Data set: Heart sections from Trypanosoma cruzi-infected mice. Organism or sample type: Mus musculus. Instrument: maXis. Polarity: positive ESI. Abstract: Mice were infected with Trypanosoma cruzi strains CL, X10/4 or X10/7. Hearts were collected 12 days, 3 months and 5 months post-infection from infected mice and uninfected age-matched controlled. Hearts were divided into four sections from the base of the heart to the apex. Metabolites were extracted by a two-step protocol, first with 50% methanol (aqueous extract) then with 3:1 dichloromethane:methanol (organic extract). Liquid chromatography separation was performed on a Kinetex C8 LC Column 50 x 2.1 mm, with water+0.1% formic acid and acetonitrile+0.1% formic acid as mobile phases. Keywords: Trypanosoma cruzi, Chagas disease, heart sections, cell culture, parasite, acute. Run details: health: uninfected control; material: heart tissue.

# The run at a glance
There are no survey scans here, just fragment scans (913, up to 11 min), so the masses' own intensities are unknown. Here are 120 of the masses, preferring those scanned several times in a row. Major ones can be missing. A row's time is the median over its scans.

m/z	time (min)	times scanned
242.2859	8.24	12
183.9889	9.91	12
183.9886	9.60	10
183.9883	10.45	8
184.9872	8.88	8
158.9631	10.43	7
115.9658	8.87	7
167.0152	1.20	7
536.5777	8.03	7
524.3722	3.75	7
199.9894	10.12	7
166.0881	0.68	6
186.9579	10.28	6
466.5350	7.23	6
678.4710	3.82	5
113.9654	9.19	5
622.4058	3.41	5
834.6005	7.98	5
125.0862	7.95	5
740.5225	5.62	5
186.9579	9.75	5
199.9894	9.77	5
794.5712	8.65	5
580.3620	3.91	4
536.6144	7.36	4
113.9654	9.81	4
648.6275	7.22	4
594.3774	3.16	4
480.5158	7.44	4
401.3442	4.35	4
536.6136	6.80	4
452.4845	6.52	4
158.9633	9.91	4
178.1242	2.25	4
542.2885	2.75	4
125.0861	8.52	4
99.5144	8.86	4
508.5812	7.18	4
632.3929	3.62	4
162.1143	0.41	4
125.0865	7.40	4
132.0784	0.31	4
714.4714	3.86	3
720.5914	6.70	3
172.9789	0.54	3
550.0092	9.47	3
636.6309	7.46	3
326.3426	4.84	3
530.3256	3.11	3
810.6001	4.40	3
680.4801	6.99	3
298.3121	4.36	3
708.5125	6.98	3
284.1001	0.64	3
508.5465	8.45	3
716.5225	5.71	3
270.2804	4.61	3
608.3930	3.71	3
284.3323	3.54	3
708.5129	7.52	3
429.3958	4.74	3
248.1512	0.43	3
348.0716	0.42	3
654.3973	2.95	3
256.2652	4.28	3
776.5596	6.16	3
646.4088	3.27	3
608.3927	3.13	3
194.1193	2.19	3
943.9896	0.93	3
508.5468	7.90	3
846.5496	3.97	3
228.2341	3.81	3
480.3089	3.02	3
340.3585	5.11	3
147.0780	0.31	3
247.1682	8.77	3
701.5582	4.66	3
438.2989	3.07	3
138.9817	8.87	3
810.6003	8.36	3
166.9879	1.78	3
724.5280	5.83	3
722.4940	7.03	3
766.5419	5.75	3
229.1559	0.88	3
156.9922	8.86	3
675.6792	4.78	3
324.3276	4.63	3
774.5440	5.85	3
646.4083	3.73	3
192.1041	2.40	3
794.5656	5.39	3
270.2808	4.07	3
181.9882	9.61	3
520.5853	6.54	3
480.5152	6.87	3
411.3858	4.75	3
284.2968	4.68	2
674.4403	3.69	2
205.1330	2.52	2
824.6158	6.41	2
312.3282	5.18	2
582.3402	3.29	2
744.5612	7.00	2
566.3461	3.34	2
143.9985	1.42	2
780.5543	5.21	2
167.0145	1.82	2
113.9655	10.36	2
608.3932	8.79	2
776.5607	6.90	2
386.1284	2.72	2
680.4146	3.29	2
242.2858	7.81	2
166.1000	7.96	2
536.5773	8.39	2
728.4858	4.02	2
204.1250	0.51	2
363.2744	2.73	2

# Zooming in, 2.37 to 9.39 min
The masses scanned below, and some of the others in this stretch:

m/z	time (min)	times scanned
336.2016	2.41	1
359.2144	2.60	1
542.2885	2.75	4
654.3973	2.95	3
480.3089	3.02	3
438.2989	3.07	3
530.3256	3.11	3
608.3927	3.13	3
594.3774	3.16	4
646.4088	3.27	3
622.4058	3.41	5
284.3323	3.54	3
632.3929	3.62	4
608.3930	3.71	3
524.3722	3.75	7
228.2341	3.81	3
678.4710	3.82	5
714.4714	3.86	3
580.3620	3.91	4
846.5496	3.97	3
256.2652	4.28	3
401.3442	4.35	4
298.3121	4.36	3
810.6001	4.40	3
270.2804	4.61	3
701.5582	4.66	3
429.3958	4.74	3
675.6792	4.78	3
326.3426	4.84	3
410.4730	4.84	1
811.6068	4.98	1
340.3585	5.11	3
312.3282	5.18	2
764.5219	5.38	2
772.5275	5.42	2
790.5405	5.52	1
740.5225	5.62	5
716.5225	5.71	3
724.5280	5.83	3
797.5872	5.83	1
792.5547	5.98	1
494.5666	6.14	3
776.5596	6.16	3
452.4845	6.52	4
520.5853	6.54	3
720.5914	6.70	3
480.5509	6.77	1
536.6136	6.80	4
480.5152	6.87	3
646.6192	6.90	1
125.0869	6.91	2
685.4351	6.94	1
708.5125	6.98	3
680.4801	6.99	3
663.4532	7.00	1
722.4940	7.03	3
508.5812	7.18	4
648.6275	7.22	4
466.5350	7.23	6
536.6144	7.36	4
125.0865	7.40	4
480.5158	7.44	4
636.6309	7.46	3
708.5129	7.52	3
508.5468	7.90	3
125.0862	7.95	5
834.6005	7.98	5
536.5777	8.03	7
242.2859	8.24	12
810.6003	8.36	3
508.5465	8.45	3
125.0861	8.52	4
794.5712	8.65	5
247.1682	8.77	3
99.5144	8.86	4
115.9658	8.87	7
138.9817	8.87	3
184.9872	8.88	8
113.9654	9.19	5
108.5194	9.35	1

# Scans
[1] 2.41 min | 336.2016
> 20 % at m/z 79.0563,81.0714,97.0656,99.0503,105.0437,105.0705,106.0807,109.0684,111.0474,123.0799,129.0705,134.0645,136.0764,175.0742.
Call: By mass alone: 129.0705 C10H9+, 105.0705 C8H9+.

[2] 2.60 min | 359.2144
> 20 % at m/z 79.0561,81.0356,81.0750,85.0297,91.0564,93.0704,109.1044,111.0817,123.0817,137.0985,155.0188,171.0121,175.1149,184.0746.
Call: By mass alone: 123.0817 C8H11O+, 111.0817 C7H11O+, 93.0704 C7H9+, 85.0297 C4H5O2+.

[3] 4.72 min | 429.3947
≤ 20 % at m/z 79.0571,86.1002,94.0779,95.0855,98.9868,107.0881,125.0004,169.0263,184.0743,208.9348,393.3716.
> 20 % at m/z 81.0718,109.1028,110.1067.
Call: Ion formula probably C26H53O4+. Much of the strong signal is not assigned to this ion.

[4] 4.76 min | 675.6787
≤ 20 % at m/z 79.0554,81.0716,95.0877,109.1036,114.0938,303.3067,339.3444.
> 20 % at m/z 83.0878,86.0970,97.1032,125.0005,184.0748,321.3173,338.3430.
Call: The ion at 338.3430 would be the monomer if this is a proton-bound dimer. By mass alone: 86.0970 C5H12N+, 79.0554 C6H7+.

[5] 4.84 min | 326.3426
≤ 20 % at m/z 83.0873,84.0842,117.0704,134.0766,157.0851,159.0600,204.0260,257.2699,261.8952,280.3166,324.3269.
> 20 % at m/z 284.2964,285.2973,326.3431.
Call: Ion formula probably C21H44NO+. Estimated probability 0.81.
Assigned peaks:
- m/z 284.2964 C18H38NO+ (C3H6 lost)
- m/z 326.3431 precursor

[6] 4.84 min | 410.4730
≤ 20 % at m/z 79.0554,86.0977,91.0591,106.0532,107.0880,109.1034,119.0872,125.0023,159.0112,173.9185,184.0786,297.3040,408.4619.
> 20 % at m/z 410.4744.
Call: Ion formula probably C28H60N+.

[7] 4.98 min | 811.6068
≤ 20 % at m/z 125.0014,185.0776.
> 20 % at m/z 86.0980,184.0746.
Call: Likely the lipid PC 38:4 (C46H84NO8P, [M+H]+). The selected precursor is its M+1 isotope peak. Estimated probability 0.77.

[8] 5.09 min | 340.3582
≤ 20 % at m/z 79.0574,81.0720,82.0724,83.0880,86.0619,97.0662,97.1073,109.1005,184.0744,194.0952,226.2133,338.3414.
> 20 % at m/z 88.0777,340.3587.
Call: Ion formula probably C22H46NO+. A better scan would help confirm this.

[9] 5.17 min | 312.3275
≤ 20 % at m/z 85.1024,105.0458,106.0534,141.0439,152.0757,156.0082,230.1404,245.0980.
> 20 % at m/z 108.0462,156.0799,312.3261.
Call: Ion formula probably C20H42NO+. A better scan would help confirm this.

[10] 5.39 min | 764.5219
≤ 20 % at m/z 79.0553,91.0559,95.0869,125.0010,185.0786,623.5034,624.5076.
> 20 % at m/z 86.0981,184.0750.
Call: Ion formula probably C43H75NO8P+. Estimated probability 0.76. Class: Glycerophospholipids.
Assigned peaks:
- m/z 79.0553 C6H7+
- m/z 95.0869 C7H11+

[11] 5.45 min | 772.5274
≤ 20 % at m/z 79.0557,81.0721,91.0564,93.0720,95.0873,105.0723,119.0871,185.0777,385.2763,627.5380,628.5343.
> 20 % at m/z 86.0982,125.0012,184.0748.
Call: By mass alone: 119.0871 C9H11+, 79.0557 C6H7+.

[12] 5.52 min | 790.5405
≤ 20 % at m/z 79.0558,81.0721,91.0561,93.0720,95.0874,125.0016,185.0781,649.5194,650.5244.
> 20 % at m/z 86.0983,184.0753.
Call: Ion formula probably C45H77NO8P+. Estimated probability 0.86. Class: Glycerophospholipids.
Assigned peaks:
- m/z 184.0753 C12H10NO+
- m/z 649.5194 C43H69O4+

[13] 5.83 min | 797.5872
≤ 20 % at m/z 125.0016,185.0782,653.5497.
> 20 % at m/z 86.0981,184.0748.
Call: Ion formula probably C45H83NO8P+.

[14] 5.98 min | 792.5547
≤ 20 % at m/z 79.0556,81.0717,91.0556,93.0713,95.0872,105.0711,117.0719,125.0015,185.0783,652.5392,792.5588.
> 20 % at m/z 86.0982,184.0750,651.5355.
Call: The ion is C45H79NO8P+. Estimated probability 0.97. Class: Glycerophospholipids. A better scan would help confirm this.
Assigned peaks:
- m/z 79.0556 C6H7+
- m/z 91.0556 C7H7+
- m/z 93.0713 C7H9+
- m/z 105.0711 C8H9+
- m/z 651.5355 C43H71O4+
- m/z 792.5588 precursor

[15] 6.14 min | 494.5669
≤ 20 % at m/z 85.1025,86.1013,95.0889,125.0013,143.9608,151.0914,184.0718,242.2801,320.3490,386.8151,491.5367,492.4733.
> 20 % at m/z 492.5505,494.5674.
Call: Ion formula probably C34H72N+.

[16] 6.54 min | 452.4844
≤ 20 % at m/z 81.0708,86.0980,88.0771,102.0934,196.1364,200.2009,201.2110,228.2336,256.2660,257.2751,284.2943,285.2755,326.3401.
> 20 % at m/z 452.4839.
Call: C30H62NO+; most likely C30H61NO as [M+H]+. No structure assigned. Estimated probability 0.75.
Assigned peaks:
- m/z 81.0708 C6H9+
- m/z 88.0771 C4H10NO+
- m/z 200.2009 C12H26NO+
- m/z 228.2336 C14H30NO+
- m/z 256.2660 C16H34NO+
- m/z 284.2943 C18H38NO+
- m/z 326.3401 C21H44NO+
- m/z 452.4839 precursor

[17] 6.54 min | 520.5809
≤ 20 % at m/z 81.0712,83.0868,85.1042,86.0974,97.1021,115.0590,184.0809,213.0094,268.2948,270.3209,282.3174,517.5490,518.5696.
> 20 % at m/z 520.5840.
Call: By mass alone: 97.1021 C7H13+, 86.0974 C5H12N+, 83.0868 C6H11+, 81.0712 C6H9+. Formula candidates: C36H74N+ 0.49.

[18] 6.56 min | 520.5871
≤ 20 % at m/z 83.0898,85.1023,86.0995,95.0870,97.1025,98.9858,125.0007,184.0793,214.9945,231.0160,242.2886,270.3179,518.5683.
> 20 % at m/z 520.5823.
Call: By mass alone: 97.1025 C7H13+, 95.0870 C7H11+, 85.1023 C6H13+.

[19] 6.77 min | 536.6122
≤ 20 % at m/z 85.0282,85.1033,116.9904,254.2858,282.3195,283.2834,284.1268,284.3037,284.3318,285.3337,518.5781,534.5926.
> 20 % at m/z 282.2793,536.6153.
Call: Ion formula probably C37H78N+. A better scan would help confirm this.

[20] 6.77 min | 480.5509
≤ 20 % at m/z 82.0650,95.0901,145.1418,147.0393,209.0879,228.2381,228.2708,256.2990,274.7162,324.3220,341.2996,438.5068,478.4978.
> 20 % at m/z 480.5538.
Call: Ion formula probably C33H70N+. A better scan would help confirm this.

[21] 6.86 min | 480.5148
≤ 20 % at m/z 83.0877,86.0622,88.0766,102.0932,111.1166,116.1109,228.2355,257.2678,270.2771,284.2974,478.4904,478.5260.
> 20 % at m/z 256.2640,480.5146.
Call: Ion formula probably C32H66NO+. A better scan would help confirm this. Estimated probability 0.72.
Assigned peaks:
- m/z 88.0766 C4H10NO+
- m/z 111.1166 C8H15+
- m/z 256.2640 C16H34NO+
- m/z 284.2974 C18H38NO+
- m/z 480.5146 precursor
Possible structures for C32H65NO [M+H]+ (probability):
- 0.25 N-hexadecylhexadecanamide, CCCCCCCCCCCCCCCCNC(=O)CCCCCCCCCCCCCCC
- 0.75 not listed

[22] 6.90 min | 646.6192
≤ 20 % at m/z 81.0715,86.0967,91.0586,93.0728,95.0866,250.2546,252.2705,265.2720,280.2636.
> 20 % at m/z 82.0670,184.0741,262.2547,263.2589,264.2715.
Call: By mass alone: 95.0866 C7H11+, 86.0967 C5H12N+.

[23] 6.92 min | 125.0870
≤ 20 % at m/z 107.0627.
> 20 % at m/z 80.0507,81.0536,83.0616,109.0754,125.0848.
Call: No annotation.

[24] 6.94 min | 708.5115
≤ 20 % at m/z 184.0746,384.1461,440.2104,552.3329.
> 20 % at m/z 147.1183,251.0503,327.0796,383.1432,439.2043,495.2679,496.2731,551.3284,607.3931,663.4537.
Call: Neutral losses: C2H7N to 663.4537. By mass alone: 147.1183 C11H15+.

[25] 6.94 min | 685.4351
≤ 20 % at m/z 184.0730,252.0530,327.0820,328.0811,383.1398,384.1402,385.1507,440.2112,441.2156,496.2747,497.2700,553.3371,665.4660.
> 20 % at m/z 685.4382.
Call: No annotation.

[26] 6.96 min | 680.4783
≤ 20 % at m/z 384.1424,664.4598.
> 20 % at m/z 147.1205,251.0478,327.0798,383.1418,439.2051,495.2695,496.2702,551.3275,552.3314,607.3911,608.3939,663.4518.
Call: [M+NH4]+ of C42H63O4P, probably Tris(2,4-di-tert-butylphenyl)phosphate, CC(C)(C)c1ccc(OP(=O)(Oc2ccc(C(C)(C)C)cc2C(C)(C)C)Oc2ccc(C(C)(C)C)cc2C(C)(C)C)c(C(C)(C)C)c1. Estimated probability 0.71. Class: Organic phosphoric acids and derivatives.
Assigned peaks:
- m/z 383.1418 C22H24O4P+
- m/z 439.2051 C26H32O4P+
- m/z 495.2695 C30H40O4P+
- m/z 551.3275 C34H48O4P+
- m/z 607.3911 C38H56O4P+ (C4H11N lost)
- m/z 663.4518 C42H64O4P+ (NH3 lost)
Possible structures for C42H63O4P [M+NH4]+ (probability):
- 0.71 Tris(2,4-di-tert-butylphenyl)phosphate, CC(C)(C)c1ccc(OP(=O)(Oc2ccc(C(C)(C)C)cc2C(C)(C)C)Oc2ccc(C(C)(C)C)cc2C(C)(C)C)c(C(C)(C)C)c1
- 0.29 not listed

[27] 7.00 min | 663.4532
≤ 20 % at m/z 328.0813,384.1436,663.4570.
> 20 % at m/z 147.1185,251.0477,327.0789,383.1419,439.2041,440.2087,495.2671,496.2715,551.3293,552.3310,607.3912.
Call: Comes out with scan 26, and the two masses fit one molecule, C42H63O4P, as [M+NH4]+ there and [M+H]+ here. Level 3: C42H63O4P | [M+H]+ | Tris(2,4-di-tert-butylphenyl)phosphate or isomer | CC(C)(C)c1ccc(OP(=O)(Oc2ccc(C(C)(C)C)cc2C(C)(C)C)Oc2ccc(C(C)(C)C)cc2C(C)(C)C)c(C(C)(C)C)c1. Class: Organic acids and derivatives / Organic phosphoric acids and derivatives.
Assigned peaks:
- m/z 383.1419 C22H24O4P+
- m/z 439.2041 C26H32O4P+
- m/z 495.2671 C30H40O4P+
- m/z 551.3293 C34H48O4P+
- m/z 607.3912 C38H56O4P+ (C4H8 lost)
- m/z 663.4570 precursor

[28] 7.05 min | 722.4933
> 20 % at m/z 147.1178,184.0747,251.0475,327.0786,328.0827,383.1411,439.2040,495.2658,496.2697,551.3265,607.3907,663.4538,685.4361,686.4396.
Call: Ion formula probably C37H73NO10P+. A better scan would help confirm this.

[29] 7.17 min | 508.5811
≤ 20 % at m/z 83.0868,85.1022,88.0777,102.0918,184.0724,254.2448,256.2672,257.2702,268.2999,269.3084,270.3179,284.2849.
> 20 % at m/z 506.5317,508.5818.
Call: By mass alone: 85.1022 C6H13+, 83.0868 C6H11+.

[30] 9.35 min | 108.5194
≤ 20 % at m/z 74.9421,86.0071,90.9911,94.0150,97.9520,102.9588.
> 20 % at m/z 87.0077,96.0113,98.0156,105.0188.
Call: Not annotated.

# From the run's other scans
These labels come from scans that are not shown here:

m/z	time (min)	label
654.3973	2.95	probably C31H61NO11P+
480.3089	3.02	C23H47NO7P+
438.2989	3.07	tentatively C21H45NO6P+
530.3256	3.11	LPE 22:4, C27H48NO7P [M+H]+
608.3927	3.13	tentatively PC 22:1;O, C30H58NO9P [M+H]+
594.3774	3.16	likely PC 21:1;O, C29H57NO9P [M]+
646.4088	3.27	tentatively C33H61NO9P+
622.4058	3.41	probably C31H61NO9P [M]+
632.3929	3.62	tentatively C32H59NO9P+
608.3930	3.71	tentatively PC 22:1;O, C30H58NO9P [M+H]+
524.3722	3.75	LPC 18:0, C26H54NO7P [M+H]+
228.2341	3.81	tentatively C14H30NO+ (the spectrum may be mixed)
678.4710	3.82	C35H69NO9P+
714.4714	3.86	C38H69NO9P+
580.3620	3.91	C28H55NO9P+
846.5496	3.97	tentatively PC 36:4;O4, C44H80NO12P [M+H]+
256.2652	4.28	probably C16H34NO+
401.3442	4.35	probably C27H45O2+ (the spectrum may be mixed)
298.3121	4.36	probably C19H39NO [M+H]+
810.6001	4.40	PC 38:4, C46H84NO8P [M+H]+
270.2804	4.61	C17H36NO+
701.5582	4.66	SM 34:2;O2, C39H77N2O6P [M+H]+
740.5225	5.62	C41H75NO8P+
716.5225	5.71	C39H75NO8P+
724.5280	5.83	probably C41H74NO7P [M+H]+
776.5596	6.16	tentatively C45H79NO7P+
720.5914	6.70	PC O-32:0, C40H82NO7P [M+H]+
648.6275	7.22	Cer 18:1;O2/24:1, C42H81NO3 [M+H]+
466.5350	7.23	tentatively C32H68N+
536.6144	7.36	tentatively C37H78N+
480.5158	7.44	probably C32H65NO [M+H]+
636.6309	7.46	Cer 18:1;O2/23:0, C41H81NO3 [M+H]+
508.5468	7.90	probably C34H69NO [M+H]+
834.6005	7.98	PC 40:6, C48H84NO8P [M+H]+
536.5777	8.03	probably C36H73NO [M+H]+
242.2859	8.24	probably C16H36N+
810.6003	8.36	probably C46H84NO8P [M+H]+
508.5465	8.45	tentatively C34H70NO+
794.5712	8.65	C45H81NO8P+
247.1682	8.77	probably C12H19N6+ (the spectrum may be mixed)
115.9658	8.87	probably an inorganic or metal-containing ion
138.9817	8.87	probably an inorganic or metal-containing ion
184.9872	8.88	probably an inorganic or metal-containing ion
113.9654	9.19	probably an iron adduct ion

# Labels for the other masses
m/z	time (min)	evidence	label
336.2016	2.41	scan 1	unlabelled
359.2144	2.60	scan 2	unlabelled
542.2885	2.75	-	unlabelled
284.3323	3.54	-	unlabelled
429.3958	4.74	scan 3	tentatively C26H53O4+ (the spectrum may be mixed)
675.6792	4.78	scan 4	unlabelled
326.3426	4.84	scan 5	tentatively C21H44NO+
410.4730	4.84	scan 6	tentatively C28H60N+
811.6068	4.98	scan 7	perhaps an isotope peak of C46H85NO8P+
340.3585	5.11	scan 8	tentatively C22H46NO+
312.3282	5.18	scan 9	tentatively C20H42NO+
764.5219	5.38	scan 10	tentatively C43H75NO8P+
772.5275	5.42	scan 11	unlabelled
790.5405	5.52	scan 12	tentatively C45H77NO8P+
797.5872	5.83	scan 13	perhaps an isotope peak of C45H83NO8P+
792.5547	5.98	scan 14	probably C45H79NO8P+
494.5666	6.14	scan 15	tentatively C34H72N+
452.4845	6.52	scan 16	probably C30H61NO [M+H]+
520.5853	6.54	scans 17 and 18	unlabelled
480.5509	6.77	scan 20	tentatively C33H70N+
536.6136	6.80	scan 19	tentatively C37H78N+
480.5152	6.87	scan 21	tentatively C32H66NO+
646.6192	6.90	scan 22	unlabelled
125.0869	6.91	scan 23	unlabelled
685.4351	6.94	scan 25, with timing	probably [M+Na]+ of the molecule that gives 680.4801 (likely Tris(2,4-di-tert-butylphenyl)phosphate), usually a lab contaminant
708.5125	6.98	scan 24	unlabelled
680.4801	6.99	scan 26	likely Tris(2,4-di-tert-butylphenyl)phosphate, C42H63O4P [M+NH4]+, usually a lab contaminant
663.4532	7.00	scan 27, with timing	probably [M+H]+ of the molecule that gives 680.4801 (likely Tris(2,4-di-tert-butylphenyl)phosphate), usually a lab contaminant
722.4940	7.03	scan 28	tentatively C37H73NO10P+
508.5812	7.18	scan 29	unlabelled
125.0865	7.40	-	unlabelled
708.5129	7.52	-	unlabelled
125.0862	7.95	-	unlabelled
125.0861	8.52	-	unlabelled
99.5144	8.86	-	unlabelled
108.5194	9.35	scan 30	unlabelled

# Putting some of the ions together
- At 6.99 min, 3 masses probably come from one molecule, likely Tris(2,4-di-tert-butylphenyl)phosphate (C42H63O4P), usually a lab contaminant: 680.4801 [M+NH4]+, 663.4532 [M+H]+ and 685.4351 [M+Na]+.